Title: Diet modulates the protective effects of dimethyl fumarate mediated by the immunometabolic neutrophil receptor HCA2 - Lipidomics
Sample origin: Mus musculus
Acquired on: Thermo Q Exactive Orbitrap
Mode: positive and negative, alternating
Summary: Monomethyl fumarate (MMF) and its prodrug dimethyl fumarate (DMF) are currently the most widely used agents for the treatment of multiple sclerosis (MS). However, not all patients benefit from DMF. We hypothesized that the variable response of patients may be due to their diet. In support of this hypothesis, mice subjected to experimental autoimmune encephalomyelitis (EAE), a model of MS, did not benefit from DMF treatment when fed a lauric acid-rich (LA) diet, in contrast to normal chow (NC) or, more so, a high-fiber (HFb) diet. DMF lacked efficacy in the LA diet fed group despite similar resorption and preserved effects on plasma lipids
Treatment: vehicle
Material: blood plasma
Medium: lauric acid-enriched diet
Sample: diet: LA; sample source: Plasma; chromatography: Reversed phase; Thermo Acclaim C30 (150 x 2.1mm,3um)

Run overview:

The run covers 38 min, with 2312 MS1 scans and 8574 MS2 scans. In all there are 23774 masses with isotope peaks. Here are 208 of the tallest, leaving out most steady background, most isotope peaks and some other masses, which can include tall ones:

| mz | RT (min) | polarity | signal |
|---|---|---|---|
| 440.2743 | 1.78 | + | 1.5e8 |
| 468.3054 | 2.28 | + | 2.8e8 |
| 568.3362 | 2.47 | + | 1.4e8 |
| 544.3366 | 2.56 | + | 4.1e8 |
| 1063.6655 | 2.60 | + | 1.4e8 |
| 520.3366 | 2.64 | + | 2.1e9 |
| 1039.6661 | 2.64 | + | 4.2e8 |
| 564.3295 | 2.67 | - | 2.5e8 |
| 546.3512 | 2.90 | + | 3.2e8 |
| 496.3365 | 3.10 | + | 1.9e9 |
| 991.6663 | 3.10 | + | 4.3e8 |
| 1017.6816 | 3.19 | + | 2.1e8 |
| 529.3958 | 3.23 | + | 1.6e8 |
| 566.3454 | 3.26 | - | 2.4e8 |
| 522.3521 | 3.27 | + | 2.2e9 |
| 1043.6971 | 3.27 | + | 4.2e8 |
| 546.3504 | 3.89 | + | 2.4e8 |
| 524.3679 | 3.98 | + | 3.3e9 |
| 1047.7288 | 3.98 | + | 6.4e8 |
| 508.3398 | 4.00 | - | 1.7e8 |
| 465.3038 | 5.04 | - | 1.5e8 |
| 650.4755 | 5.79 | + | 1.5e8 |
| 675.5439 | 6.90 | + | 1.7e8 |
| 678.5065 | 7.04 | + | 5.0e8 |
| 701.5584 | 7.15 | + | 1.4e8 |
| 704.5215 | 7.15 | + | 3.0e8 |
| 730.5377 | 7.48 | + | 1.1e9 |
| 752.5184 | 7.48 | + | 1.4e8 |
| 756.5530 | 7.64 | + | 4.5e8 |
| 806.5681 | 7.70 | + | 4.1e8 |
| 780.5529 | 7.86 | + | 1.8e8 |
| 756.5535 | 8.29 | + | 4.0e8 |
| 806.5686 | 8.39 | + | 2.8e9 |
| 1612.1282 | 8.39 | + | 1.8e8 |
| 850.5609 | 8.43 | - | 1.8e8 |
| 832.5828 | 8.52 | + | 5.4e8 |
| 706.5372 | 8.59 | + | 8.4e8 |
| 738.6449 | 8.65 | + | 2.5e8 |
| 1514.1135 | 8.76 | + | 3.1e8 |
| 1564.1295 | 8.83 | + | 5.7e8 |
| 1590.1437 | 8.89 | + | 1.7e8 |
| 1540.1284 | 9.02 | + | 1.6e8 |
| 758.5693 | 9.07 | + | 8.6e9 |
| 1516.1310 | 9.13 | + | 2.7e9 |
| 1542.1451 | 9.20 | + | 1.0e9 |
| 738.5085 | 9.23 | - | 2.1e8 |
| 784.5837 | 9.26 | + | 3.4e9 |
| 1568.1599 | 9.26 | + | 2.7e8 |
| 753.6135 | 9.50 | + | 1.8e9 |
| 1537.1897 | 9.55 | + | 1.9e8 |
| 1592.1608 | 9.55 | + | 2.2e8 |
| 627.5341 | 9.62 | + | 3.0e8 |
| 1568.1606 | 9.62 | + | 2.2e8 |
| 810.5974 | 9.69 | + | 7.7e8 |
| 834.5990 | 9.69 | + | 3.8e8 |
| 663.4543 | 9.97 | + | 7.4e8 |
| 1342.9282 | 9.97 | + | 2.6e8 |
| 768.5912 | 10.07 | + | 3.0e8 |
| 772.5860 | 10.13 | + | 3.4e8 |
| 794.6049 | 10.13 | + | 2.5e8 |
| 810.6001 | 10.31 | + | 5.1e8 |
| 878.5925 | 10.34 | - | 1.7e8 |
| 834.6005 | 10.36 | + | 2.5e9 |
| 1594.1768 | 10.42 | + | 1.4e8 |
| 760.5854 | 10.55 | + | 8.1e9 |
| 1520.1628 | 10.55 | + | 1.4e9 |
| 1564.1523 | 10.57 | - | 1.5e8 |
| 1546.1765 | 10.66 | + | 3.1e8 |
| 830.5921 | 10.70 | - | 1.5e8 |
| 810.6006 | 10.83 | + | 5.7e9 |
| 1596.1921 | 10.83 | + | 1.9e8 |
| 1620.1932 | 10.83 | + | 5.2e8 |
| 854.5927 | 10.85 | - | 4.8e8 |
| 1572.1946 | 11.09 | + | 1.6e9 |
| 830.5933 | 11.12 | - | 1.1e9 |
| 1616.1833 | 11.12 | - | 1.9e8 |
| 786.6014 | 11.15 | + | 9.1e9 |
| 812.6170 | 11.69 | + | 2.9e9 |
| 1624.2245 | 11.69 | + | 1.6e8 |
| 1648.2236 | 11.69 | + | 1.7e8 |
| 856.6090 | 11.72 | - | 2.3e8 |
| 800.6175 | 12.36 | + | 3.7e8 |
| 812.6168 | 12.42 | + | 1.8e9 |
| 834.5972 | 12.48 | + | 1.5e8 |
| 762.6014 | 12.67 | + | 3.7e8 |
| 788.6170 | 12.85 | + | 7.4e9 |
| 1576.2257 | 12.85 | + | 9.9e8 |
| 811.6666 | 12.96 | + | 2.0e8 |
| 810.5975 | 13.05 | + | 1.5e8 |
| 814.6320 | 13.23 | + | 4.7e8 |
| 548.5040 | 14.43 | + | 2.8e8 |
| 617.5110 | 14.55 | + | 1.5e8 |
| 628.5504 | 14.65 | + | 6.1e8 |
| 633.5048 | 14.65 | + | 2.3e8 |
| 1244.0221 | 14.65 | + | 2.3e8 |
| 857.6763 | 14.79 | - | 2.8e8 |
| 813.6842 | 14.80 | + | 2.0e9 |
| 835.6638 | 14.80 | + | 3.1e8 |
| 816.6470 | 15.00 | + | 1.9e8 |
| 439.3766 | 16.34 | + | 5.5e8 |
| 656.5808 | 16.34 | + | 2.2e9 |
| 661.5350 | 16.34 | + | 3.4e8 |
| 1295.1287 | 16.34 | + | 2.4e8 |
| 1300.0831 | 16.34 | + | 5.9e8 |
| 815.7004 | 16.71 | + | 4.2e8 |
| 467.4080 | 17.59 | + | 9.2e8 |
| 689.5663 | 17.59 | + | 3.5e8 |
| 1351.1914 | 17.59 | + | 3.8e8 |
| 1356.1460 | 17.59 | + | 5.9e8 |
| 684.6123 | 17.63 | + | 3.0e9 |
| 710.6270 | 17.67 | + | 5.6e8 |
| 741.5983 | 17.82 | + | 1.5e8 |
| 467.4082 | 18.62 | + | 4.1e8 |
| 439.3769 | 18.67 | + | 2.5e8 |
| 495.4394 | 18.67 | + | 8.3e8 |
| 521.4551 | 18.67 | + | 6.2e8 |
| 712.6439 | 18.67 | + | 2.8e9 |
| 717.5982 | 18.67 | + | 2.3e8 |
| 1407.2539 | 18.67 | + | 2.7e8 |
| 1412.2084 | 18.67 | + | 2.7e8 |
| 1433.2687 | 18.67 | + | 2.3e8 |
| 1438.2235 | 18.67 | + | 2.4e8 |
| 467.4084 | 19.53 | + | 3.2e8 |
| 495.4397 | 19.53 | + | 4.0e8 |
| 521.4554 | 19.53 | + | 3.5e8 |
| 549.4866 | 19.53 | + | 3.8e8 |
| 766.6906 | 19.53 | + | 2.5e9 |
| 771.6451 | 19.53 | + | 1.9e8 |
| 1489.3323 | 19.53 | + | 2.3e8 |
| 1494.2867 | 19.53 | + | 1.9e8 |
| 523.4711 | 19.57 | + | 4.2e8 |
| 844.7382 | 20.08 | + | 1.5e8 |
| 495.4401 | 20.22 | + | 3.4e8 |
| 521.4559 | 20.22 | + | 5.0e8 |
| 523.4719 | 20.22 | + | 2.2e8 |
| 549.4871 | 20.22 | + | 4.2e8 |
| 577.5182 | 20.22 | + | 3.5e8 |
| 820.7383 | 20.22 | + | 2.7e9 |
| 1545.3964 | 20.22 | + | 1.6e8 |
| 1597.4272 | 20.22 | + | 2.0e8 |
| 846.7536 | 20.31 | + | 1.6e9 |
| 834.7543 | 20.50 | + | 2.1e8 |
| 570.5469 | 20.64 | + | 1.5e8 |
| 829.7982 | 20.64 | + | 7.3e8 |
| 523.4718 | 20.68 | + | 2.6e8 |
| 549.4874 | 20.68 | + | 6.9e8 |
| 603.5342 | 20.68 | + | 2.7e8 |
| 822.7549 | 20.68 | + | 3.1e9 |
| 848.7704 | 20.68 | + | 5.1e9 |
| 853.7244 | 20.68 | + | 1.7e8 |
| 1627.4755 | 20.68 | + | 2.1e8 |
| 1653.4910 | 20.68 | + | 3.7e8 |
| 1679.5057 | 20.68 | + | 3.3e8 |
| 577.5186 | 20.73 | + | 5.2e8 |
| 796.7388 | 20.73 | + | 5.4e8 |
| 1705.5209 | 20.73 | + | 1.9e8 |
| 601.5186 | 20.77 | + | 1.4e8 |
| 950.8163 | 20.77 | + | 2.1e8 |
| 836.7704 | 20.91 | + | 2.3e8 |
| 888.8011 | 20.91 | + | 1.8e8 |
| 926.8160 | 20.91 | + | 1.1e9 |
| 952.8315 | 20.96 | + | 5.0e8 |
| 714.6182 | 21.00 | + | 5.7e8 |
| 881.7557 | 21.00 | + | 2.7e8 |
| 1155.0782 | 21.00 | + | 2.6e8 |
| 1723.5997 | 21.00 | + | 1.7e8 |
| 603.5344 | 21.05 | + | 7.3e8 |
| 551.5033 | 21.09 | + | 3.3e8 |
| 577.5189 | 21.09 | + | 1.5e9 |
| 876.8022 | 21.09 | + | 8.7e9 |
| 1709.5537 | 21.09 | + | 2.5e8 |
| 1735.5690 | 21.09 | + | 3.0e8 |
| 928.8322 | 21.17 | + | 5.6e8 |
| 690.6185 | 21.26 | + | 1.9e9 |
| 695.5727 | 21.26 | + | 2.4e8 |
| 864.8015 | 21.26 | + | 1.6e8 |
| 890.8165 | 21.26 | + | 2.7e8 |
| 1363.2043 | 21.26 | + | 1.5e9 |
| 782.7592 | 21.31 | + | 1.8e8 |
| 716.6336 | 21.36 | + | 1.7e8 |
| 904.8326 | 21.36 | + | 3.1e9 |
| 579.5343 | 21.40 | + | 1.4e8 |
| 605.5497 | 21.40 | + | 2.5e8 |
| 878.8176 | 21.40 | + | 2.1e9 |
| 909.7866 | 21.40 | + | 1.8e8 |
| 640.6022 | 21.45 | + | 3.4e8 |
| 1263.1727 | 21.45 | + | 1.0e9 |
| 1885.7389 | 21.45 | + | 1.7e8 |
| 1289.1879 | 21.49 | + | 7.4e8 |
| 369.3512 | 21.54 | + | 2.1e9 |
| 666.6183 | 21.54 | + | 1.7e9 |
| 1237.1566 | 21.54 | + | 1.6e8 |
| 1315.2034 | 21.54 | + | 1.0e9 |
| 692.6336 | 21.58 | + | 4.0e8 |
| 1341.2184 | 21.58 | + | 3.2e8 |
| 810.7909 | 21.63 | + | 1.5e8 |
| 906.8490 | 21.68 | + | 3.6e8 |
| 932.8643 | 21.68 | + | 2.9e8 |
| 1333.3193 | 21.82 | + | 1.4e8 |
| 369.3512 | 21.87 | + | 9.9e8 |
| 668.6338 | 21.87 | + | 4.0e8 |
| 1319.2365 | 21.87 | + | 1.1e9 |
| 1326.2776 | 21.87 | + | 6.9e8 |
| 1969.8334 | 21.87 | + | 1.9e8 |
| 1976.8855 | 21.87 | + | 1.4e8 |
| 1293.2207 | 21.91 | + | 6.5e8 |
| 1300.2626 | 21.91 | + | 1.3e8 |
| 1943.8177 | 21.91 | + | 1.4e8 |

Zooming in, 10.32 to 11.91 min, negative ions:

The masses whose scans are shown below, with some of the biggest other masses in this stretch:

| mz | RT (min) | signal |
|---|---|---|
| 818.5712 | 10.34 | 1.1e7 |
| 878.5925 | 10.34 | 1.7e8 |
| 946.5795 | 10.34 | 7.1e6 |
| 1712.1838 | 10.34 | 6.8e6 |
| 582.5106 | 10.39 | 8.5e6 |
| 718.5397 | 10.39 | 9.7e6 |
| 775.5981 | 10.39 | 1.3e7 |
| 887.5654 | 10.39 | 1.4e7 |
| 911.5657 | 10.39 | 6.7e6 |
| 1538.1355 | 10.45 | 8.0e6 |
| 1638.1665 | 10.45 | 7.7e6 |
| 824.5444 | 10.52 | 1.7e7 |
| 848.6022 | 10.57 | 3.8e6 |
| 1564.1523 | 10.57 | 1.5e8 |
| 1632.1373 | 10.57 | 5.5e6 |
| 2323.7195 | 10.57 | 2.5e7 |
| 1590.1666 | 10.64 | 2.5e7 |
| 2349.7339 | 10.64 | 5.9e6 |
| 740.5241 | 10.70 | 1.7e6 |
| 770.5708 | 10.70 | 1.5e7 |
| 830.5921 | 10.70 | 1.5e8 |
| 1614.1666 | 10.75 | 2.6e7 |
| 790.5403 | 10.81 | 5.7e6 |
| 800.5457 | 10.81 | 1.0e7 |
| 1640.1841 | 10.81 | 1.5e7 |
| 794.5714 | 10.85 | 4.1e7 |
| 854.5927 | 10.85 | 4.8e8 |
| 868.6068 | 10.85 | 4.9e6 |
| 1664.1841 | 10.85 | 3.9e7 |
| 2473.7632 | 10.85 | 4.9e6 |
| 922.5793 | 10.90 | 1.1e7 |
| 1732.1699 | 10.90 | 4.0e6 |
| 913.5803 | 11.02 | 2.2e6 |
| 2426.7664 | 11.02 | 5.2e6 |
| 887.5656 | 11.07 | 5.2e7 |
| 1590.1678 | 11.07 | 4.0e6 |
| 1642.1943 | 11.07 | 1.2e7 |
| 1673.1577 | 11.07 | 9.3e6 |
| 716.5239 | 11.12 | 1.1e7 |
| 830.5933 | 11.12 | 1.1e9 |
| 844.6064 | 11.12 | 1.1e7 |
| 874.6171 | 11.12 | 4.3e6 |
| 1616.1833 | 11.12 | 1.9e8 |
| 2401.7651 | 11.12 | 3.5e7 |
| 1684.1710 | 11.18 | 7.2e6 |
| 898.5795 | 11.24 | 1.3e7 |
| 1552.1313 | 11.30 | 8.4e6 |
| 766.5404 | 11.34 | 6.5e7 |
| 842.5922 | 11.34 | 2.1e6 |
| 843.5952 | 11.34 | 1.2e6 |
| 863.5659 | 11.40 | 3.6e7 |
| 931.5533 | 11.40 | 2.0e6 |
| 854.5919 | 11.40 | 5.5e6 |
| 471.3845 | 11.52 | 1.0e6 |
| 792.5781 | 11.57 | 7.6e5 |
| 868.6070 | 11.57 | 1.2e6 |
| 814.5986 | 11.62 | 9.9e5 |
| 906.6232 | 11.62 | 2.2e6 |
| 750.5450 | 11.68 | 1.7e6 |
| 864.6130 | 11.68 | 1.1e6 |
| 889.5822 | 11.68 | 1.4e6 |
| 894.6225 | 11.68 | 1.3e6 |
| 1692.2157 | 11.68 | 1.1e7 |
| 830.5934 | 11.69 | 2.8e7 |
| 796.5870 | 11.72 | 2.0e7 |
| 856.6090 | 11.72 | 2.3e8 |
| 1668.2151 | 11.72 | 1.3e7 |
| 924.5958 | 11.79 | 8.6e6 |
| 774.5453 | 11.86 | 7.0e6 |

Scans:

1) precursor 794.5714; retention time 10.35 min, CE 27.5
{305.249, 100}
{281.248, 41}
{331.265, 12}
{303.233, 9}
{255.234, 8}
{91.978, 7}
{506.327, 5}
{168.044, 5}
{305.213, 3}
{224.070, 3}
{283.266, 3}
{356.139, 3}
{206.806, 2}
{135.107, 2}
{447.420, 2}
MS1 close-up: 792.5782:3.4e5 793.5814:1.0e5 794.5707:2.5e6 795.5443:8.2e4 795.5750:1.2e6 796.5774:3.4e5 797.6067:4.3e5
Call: C45H81NO8P-; most likely C45H82NO8P as [M-H]-. No structure assigned. Likely class: Glycerophospholipids.
Chance of each structure for C45H82NO8P [M-H]-:
PE-NMe2(20:3(5Z,8Z,11Z)/18:1(11Z)), CCCCCCC=CCCCCCCCCCC(=O)OC(COC(=O)CCCC=CCC=CCC=CCCCCCCCC)COP(=O)(O)OCCN(C)C 20%
PE-NMe2(18:1(11Z)/20:3(8Z,11Z,14Z)), CCCCCC=CCC=CCC=CCCCCCCC(=O)OC(COC(=O)CCCCCCCCCC=CCCCCCC)COP(=O)(O)OCCN(C)C 16%
not listed 64%
Annotated peaks:
506.327 = C25H49NO7P-
331.265 = C22H35O2-
305.249 = C20H33O2-
303.233 = C20H31O2-
281.248 = C18H33O2-
255.234 = C16H31O2-
168.044 = C4H11NO4P-

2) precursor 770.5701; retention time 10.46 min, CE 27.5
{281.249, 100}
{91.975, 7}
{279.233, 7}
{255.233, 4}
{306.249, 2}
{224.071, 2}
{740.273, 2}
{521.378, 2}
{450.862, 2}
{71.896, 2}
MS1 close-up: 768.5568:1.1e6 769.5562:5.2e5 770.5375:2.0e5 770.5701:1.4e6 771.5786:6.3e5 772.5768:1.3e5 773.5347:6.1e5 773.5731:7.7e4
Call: C43H81NO8P-; most likely C43H82NO8P as [M-H]-. No structure assigned.
Chance of each structure for C43H82NO8P [M-H]-:
PE-NMe2(18:1(11Z)/18:1(9Z)), CCCCCCC=CCCCCCCCCCC(=O)OCC(COP(=O)(O)OCCN(C)C)OC(=O)CCCCCCCC=CCCCCCCCC 11%
not listed 89%
Annotated peaks:
281.249 = C18H33O2-
279.233 = C18H31O2-

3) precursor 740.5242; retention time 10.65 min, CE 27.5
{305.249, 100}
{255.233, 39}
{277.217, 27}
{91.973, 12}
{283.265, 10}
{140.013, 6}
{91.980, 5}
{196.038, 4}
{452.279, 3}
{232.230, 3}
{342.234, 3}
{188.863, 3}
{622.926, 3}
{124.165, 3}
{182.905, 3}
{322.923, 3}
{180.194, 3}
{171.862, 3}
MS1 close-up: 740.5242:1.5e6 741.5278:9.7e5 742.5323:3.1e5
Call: Fragments are those of a phosphatidylethanolamine. Mass fits PE 16:0_20:3, C41H76NO8P, as [M-H]-.
Annotated peaks:
305.249 = C20H33O2-
283.265 = C18H35O2-
277.217 = C18H29O2-
255.233 = C16H31O2-
140.013 = C2H7NO4P-

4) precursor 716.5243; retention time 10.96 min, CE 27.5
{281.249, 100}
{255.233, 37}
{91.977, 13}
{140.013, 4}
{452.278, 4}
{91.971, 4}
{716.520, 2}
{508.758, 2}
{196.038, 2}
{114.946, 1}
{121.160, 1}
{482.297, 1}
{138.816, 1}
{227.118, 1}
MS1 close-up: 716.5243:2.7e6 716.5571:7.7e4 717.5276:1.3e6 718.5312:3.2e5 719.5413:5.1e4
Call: Lipid: PE 16:0_18:1 (C39H76NO8P, [M-H]-).
Annotated peaks:
716.520 = precursor
452.278 = C21H43NO7P-
281.249 = C18H33O2-
255.233 = C16H31O2-
140.013 = C2H7NO4P-

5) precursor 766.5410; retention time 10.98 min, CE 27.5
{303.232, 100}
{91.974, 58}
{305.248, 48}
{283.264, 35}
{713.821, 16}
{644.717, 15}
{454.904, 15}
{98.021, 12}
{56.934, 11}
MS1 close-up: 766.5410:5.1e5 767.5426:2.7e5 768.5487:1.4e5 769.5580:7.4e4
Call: [M-H]- of PE 38:4, C43H78NO8P.
Annotated peaks:
305.248 = C20H33O2-
303.232 = C20H31O2-
283.264 = C18H35O2-

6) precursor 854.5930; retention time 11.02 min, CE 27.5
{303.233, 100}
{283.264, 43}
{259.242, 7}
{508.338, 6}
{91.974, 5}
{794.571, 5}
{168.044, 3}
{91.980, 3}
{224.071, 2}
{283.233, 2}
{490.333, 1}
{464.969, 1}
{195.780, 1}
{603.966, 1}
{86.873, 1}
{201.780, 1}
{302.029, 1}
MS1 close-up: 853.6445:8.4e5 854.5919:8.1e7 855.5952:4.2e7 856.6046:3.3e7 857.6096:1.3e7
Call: phosphatidylcholine; PC 18:0_20:4; C46H84NO8P; [M+HCOO]-.
Annotated peaks:
794.571 = C45H81NO8P-
303.233 = C20H31O2-
283.264 = C18H35O2-
259.242 = C19H31-

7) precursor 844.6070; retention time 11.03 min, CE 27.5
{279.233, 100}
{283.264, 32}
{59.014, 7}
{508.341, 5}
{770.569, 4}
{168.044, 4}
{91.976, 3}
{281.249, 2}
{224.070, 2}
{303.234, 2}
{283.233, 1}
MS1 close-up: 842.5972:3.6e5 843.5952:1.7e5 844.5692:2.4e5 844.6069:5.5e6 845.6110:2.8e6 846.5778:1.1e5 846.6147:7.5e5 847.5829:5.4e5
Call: The fragments point to phosphatidylcholine: PC 18:0_18:2, C44H84NO8P, [M+CH3COO]-.
Annotated peaks:
770.569 = C43H81NO8P-
508.341 = C25H51NO7P-
283.264 = C18H35O2-
279.233 = C18H31O2-
59.014 = C2H3O2-

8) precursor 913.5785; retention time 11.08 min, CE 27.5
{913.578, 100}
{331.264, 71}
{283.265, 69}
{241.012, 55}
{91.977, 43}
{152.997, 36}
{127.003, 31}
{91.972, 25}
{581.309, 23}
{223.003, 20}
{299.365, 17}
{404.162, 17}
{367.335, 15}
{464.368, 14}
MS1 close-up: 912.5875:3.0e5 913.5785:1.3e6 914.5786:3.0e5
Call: Fragments are those of a phosphatidylinositol. Mass fits PI 18:0_22:4, C49H87O13P, as [M-H]-. Chain lengths come from the fragments; sn-positions and double-bond positions are open.
Annotated peaks:
913.578 = precursor
581.309 = C27H50O11P-
367.335 = C27H43-
331.264 = C22H35O2-
283.265 = C18H35O2-
241.012 = C6H10O8P-
152.997 = C3H6O5P-
127.003 = C5H3O4-

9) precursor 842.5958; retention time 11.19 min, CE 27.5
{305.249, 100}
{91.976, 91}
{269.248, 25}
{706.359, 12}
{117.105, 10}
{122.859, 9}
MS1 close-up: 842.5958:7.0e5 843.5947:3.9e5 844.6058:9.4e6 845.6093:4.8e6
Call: Composition C46H85NO10P-; not identified further.
Annotated peaks:
305.249 = C20H33O2-
269.248 = C17H33O2-

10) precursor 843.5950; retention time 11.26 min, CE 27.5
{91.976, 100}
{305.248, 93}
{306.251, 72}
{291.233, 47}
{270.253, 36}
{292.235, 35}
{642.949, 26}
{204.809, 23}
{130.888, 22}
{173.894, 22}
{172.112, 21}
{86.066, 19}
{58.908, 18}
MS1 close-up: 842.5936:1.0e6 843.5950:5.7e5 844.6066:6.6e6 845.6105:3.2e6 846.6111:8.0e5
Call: Ion formula probably C46H85NO10P-. What was isolated is the M+1 isotope of that ion.

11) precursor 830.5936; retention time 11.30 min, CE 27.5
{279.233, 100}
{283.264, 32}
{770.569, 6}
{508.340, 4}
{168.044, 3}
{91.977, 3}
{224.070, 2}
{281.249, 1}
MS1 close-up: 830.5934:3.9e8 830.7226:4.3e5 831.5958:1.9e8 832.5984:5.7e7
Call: This mass peaks at the same time as that of scan 7, and the two masses fit one molecule, C44H84NO8P, as [M+CH3COO]- there and [M+HCOO]- here. [M+HCOO]- of PC 18:0_18:2, C44H84NO8P (rule-based lipid annotation). Chain lengths come from the fragments; sn-positions and double-bond positions are open.
Annotated peaks:
770.569 = C43H81NO8P-
283.264 = C18H35O2-
279.233 = C18H31O2-

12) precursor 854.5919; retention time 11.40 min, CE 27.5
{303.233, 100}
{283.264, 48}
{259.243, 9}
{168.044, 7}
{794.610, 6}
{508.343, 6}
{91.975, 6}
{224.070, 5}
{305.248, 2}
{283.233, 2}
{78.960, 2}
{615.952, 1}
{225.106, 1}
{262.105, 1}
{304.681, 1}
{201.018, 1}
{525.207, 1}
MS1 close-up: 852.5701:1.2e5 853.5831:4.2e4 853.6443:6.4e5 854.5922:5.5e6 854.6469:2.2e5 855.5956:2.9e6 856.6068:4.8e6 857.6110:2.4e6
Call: [M+HCOO]- of PC 38:4, C46H84NO8P.
Annotated peaks:
508.343 = C25H51NO7P-
303.233 = C20H31O2-
283.264 = C18H35O2-
259.243 = C19H31-
224.070 = C7H15NO5P-
168.044 = C4H11NO4P-

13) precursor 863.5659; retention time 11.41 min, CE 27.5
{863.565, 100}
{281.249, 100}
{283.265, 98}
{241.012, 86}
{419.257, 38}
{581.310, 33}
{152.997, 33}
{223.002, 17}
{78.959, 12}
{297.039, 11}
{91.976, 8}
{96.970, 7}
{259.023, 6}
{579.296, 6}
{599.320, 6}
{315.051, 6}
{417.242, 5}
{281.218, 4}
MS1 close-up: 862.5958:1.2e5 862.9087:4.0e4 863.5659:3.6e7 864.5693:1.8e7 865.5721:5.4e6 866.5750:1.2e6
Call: [M-H]- of PI 18:0_18:1, C45H85O13P (rule-based lipid annotation).
Annotated peaks:
863.565 = precursor
599.320 = C27H52O12P-
581.310 = C27H50O11P-
579.296 = C27H48O11P-
283.265 = C18H35O2-
281.249 = C18H33O2-
259.023 = C6H12O9P-
241.012 = C6H10O8P-
223.002 = C6H8O7P-
152.997 = C3H6O5P-
96.970 = H2O4P-
78.959 = O3P-

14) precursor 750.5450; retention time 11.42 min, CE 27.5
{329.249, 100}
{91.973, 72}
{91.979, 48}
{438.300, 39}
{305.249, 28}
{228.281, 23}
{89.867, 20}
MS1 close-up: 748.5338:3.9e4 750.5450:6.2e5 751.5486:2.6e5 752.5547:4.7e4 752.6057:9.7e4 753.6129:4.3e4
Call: C43H77NO7P-; most likely C43H78NO7P as [M-H]-. No structure assigned.
Annotated peaks:
438.300 = C21H45NO6P-
329.249 = C22H33O2-
305.249 = C20H33O2-

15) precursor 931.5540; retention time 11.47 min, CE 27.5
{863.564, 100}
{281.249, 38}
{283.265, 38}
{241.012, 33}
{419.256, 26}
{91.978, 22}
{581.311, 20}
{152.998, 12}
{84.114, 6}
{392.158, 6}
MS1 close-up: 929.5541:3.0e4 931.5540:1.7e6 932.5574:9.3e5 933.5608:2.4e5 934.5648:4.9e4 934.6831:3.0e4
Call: Comes out with scan 13, and together they fit one molecule, C45H85O13P, as [M-H]- there and [M-H+HCOONa]- here. [M-H+HCOONa]- of PI 36:1, C45H85O13P. This ion alone may not settle the call.
Annotated peaks:
283.265 = C18H35O2-

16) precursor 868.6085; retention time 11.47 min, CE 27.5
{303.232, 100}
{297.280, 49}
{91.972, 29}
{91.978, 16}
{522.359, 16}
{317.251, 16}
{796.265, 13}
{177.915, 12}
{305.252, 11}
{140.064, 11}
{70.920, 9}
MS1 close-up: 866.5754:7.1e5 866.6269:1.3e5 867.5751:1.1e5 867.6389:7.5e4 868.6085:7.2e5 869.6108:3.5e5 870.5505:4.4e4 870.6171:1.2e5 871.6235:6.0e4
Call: C48H87NO10P-; most likely C47H86NO8P as [M+HCOO]-. No structure assigned.
Annotated peaks:
522.359 = C26H53NO7P-
317.251 = C21H33O2-
305.252 = C20H33O2-
303.232 = C20H31O2-
297.280 = C19H37O2-

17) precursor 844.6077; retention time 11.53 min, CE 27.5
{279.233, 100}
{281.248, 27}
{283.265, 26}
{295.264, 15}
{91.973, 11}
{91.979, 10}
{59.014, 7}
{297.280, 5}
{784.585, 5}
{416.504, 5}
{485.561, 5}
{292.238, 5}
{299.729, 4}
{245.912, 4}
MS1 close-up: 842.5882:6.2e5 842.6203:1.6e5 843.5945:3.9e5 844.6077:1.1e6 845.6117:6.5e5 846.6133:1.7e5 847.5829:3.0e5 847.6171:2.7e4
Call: phosphatidylcholine; PC 37:2; C45H86NO8P; [M+HCOO]-. Sum composition; the individual chains are not resolved.
Annotated peaks:
784.585 = C44H83NO8P-
297.280 = C19H37O2-
295.264 = C19H35O2-
283.265 = C18H35O2-
281.248 = C18H33O2-
279.233 = C18H31O2-
59.014 = C2H3O2-

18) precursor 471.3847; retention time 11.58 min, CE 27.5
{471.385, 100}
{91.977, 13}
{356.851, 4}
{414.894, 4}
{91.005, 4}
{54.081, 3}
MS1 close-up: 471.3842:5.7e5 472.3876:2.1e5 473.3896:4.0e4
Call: Ion formula probably C31H51O3-.

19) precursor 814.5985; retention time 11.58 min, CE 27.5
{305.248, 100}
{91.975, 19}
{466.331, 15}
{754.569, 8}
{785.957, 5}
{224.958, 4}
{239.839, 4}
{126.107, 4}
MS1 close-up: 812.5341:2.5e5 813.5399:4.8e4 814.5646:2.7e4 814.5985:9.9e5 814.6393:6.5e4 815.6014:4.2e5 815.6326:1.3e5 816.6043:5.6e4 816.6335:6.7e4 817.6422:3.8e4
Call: C45H85NO9P-; most likely C44H84NO7P as [M+HCOO]-. No structure assigned.
Annotated peaks:
466.331 = C23H49NO6P-
305.248 = C20H33O2-

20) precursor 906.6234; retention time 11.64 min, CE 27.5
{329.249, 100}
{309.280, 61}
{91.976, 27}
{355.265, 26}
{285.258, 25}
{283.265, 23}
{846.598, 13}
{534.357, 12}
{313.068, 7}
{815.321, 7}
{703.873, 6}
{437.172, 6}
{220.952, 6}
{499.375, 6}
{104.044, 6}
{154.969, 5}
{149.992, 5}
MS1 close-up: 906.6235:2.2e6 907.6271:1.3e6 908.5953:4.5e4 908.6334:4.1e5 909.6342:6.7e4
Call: [M+HCOO]- of PC 42:6, C50H88NO8P (rule-based lipid annotation).
Annotated peaks:
846.598 = C49H85NO8P-
534.357 = C27H53NO7P-
329.249 = C22H33O2-
309.280 = C20H37O2-
285.258 = C21H33-
283.265 = C18H35O2-

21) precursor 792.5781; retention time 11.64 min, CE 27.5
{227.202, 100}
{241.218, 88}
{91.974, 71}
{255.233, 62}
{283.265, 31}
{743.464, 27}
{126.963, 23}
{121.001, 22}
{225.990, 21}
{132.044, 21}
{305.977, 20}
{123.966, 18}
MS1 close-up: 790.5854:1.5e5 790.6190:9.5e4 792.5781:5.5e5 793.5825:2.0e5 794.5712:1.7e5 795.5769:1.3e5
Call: Likely the lipid PC 33:0 (C41H82NO8P, [M+HCOO]-).
Annotated peaks:
283.265 = C18H35O2-
255.233 = C16H31O2-
241.218 = C15H29O2-
227.202 = C14H27O2-
225.990 = C8H5NO5P-

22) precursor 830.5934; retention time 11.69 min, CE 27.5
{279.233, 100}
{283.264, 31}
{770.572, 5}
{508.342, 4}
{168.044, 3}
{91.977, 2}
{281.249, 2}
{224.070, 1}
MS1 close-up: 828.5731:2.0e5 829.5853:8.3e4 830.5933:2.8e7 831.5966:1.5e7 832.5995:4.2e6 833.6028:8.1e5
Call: phosphatidylcholine; PC 18:0_18:2; C44H84NO8P; [M+HCOO]-.
Annotated peaks:
770.572 = C43H81NO8P-
283.264 = C18H35O2-
279.233 = C18H31O2-

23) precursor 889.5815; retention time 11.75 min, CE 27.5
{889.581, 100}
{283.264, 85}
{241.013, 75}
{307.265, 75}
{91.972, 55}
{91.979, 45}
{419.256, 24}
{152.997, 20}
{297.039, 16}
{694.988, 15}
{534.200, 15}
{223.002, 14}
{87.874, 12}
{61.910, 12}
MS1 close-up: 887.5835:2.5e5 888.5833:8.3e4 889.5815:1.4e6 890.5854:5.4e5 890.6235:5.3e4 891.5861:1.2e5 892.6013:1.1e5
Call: [M-H]- of PI 18:0_20:2, C47H87O13P (rule-based lipid annotation).
Annotated peaks:
889.581 = precursor
419.256 = C21H40O6P-
307.265 = C20H35O2-
297.039 = C9H14O9P-
283.264 = C18H35O2-
223.002 = C6H8O7P-
152.997 = C3H6O5P-

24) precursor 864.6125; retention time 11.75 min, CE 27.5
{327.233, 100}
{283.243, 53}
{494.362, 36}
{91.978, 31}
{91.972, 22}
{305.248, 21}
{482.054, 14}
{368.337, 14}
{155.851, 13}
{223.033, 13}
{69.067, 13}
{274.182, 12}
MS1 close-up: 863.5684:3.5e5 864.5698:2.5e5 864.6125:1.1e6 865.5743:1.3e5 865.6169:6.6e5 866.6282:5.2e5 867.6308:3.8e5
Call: Tentatively the lipid PC O-40:6 (C48H86NO7P, [M+HCOO]-).
Annotated peaks:
305.248 = C20H33O2-
283.243 = C21H31-
274.182 = C17H24NO2-

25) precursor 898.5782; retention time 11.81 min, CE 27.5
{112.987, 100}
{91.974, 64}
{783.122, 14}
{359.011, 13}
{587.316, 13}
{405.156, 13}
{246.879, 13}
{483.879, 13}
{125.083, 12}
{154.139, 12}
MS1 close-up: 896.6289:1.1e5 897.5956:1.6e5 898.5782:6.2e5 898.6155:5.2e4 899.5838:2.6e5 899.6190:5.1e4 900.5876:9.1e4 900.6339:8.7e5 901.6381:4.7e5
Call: Ion formula probably C46H86NNaO12P-. This ion alone may not settle the call.
Annotated peaks:
587.316 = C24H53NaO12P-

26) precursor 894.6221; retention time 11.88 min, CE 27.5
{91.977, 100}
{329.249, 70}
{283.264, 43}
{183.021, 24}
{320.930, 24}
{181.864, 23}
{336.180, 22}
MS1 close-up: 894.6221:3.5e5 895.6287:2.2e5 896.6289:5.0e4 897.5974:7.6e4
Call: Ion formula probably C50H89NO10P-.
Annotated peaks:
329.249 = C22H33O2-
283.264 = C18H35O2-
183.021 = C8H8O3P-

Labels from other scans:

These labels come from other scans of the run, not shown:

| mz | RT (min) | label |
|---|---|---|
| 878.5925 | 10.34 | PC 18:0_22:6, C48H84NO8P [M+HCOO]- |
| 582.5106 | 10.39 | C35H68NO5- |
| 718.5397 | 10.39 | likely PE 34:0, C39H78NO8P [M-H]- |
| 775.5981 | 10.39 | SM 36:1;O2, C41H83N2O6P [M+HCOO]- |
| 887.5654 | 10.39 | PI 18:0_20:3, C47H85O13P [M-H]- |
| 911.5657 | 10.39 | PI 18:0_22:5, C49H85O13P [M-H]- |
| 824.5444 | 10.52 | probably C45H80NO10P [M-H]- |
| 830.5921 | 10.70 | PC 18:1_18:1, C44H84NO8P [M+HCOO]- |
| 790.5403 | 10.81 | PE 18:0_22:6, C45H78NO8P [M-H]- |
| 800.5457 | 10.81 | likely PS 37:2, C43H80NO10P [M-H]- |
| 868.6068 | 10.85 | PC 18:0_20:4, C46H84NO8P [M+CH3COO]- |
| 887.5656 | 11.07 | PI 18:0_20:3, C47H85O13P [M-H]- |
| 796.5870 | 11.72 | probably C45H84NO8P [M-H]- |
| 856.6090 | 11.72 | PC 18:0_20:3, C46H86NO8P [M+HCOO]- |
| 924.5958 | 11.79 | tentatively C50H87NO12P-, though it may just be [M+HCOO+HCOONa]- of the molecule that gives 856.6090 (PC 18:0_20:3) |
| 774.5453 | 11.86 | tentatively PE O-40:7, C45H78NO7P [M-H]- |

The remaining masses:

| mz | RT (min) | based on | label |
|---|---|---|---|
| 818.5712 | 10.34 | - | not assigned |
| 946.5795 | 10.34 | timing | probably [M+HCOO+HCOONa]- of the molecule that gives 878.5925 (PC 18:0_22:6) |
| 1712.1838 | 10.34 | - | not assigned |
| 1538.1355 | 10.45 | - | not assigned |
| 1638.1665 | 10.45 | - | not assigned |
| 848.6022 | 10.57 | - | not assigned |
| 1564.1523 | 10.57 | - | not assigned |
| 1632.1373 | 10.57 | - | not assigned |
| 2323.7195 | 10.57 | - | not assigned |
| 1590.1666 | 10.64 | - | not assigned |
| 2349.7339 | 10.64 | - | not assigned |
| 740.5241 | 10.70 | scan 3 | PE 16:0_20:3, C41H76NO8P [M-H]- |
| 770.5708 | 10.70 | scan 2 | probably C43H82NO8P [M-H]- |
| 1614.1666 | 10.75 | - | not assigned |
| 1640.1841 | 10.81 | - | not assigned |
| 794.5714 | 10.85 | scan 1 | probably C45H82NO8P [M-H]- |
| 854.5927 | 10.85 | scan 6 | PC 18:0_20:4, C46H84NO8P [M+HCOO]- |
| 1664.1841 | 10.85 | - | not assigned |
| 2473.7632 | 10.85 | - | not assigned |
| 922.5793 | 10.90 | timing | probably [M+HCOO+HCOONa]- of the molecule that gives 854.5927 (PC 18:0_20:4) |
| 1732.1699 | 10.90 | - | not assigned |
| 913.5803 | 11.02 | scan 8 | PI 18:0_22:4, C49H87O13P [M-H]- |
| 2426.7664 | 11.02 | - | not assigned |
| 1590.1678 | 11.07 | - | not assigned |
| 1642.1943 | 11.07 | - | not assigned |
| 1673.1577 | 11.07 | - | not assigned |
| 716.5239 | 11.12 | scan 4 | PE 16:0_18:1, C39H76NO8P [M-H]- |
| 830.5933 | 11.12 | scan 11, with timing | probably [M+HCOO]- of the molecule that gives 844.6064 (PC 18:0_18:2) |
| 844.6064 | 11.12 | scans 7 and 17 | PC 18:0_18:2, C44H84NO8P [M+CH3COO]- |
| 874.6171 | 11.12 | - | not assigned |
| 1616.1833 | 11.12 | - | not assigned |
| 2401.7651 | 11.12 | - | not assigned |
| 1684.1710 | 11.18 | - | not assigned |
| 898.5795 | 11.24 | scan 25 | tentatively C46H86NNaO12P- |
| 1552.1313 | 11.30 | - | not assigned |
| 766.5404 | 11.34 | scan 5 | PE 38:4, C43H78NO8P [M-H]- |
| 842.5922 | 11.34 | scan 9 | C46H85NO10P- |
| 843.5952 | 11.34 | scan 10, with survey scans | probably an isotope peak of 842.5922 |
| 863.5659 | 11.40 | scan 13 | PI 18:0_18:1, C45H85O13P [M-H]- |
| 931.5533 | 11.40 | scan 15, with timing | probably [M-H+HCOONa]- of the molecule that gives 863.5659 (PI 18:0_18:1) |
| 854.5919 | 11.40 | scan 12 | PC 38:4, C46H84NO8P [M+HCOO]- |
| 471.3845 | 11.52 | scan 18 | tentatively C31H51O3- |
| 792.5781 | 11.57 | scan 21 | likely PC 33:0, C41H82NO8P [M+HCOO]- |
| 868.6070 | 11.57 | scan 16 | probably C47H86NO8P [M+HCOO]- |
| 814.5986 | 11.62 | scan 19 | probably C44H84NO7P [M+HCOO]- |
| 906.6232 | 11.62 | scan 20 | PC 42:6, C50H88NO8P [M+HCOO]- |
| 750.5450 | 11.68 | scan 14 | probably C43H78NO7P [M-H]- |
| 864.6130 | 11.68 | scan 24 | tentatively PC O-40:6, C48H86NO7P [M+HCOO]- |
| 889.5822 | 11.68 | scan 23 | PI 18:0_20:2, C47H87O13P [M-H]- |
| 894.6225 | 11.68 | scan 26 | tentatively C50H89NO10P- |
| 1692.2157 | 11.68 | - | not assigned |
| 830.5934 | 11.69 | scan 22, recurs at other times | PC 18:0_18:2, C44H84NO8P [M+HCOO]- (perhaps background, or a peak's tail) |
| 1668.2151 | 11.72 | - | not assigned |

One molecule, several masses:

- At 10.34 min, 2 masses probably come from one molecule, PC 18:0_22:6 (C48H84NO8P): 878.5925 [M+HCOO]- and 946.5795 [M+HCOO+HCOONa]-.
- At 10.85 min, 2 masses probably come from one molecule, PC 18:0_20:4 (C46H84NO8P): 854.5927 [M+HCOO]- and 922.5793 [M+HCOO+HCOONa]-.
- At 11.12 min, 2 masses probably come from one molecule, PC 18:0_18:2 (C44H84NO8P): 844.6064 [M+CH3COO]- and 830.5933 [M+HCOO]-.
- At 11.40 min, 2 masses probably come from one molecule, PI 18:0_18:1 (C45H85O13P): 863.5659 [M-H]- and 931.5533 [M-H+HCOONa]-.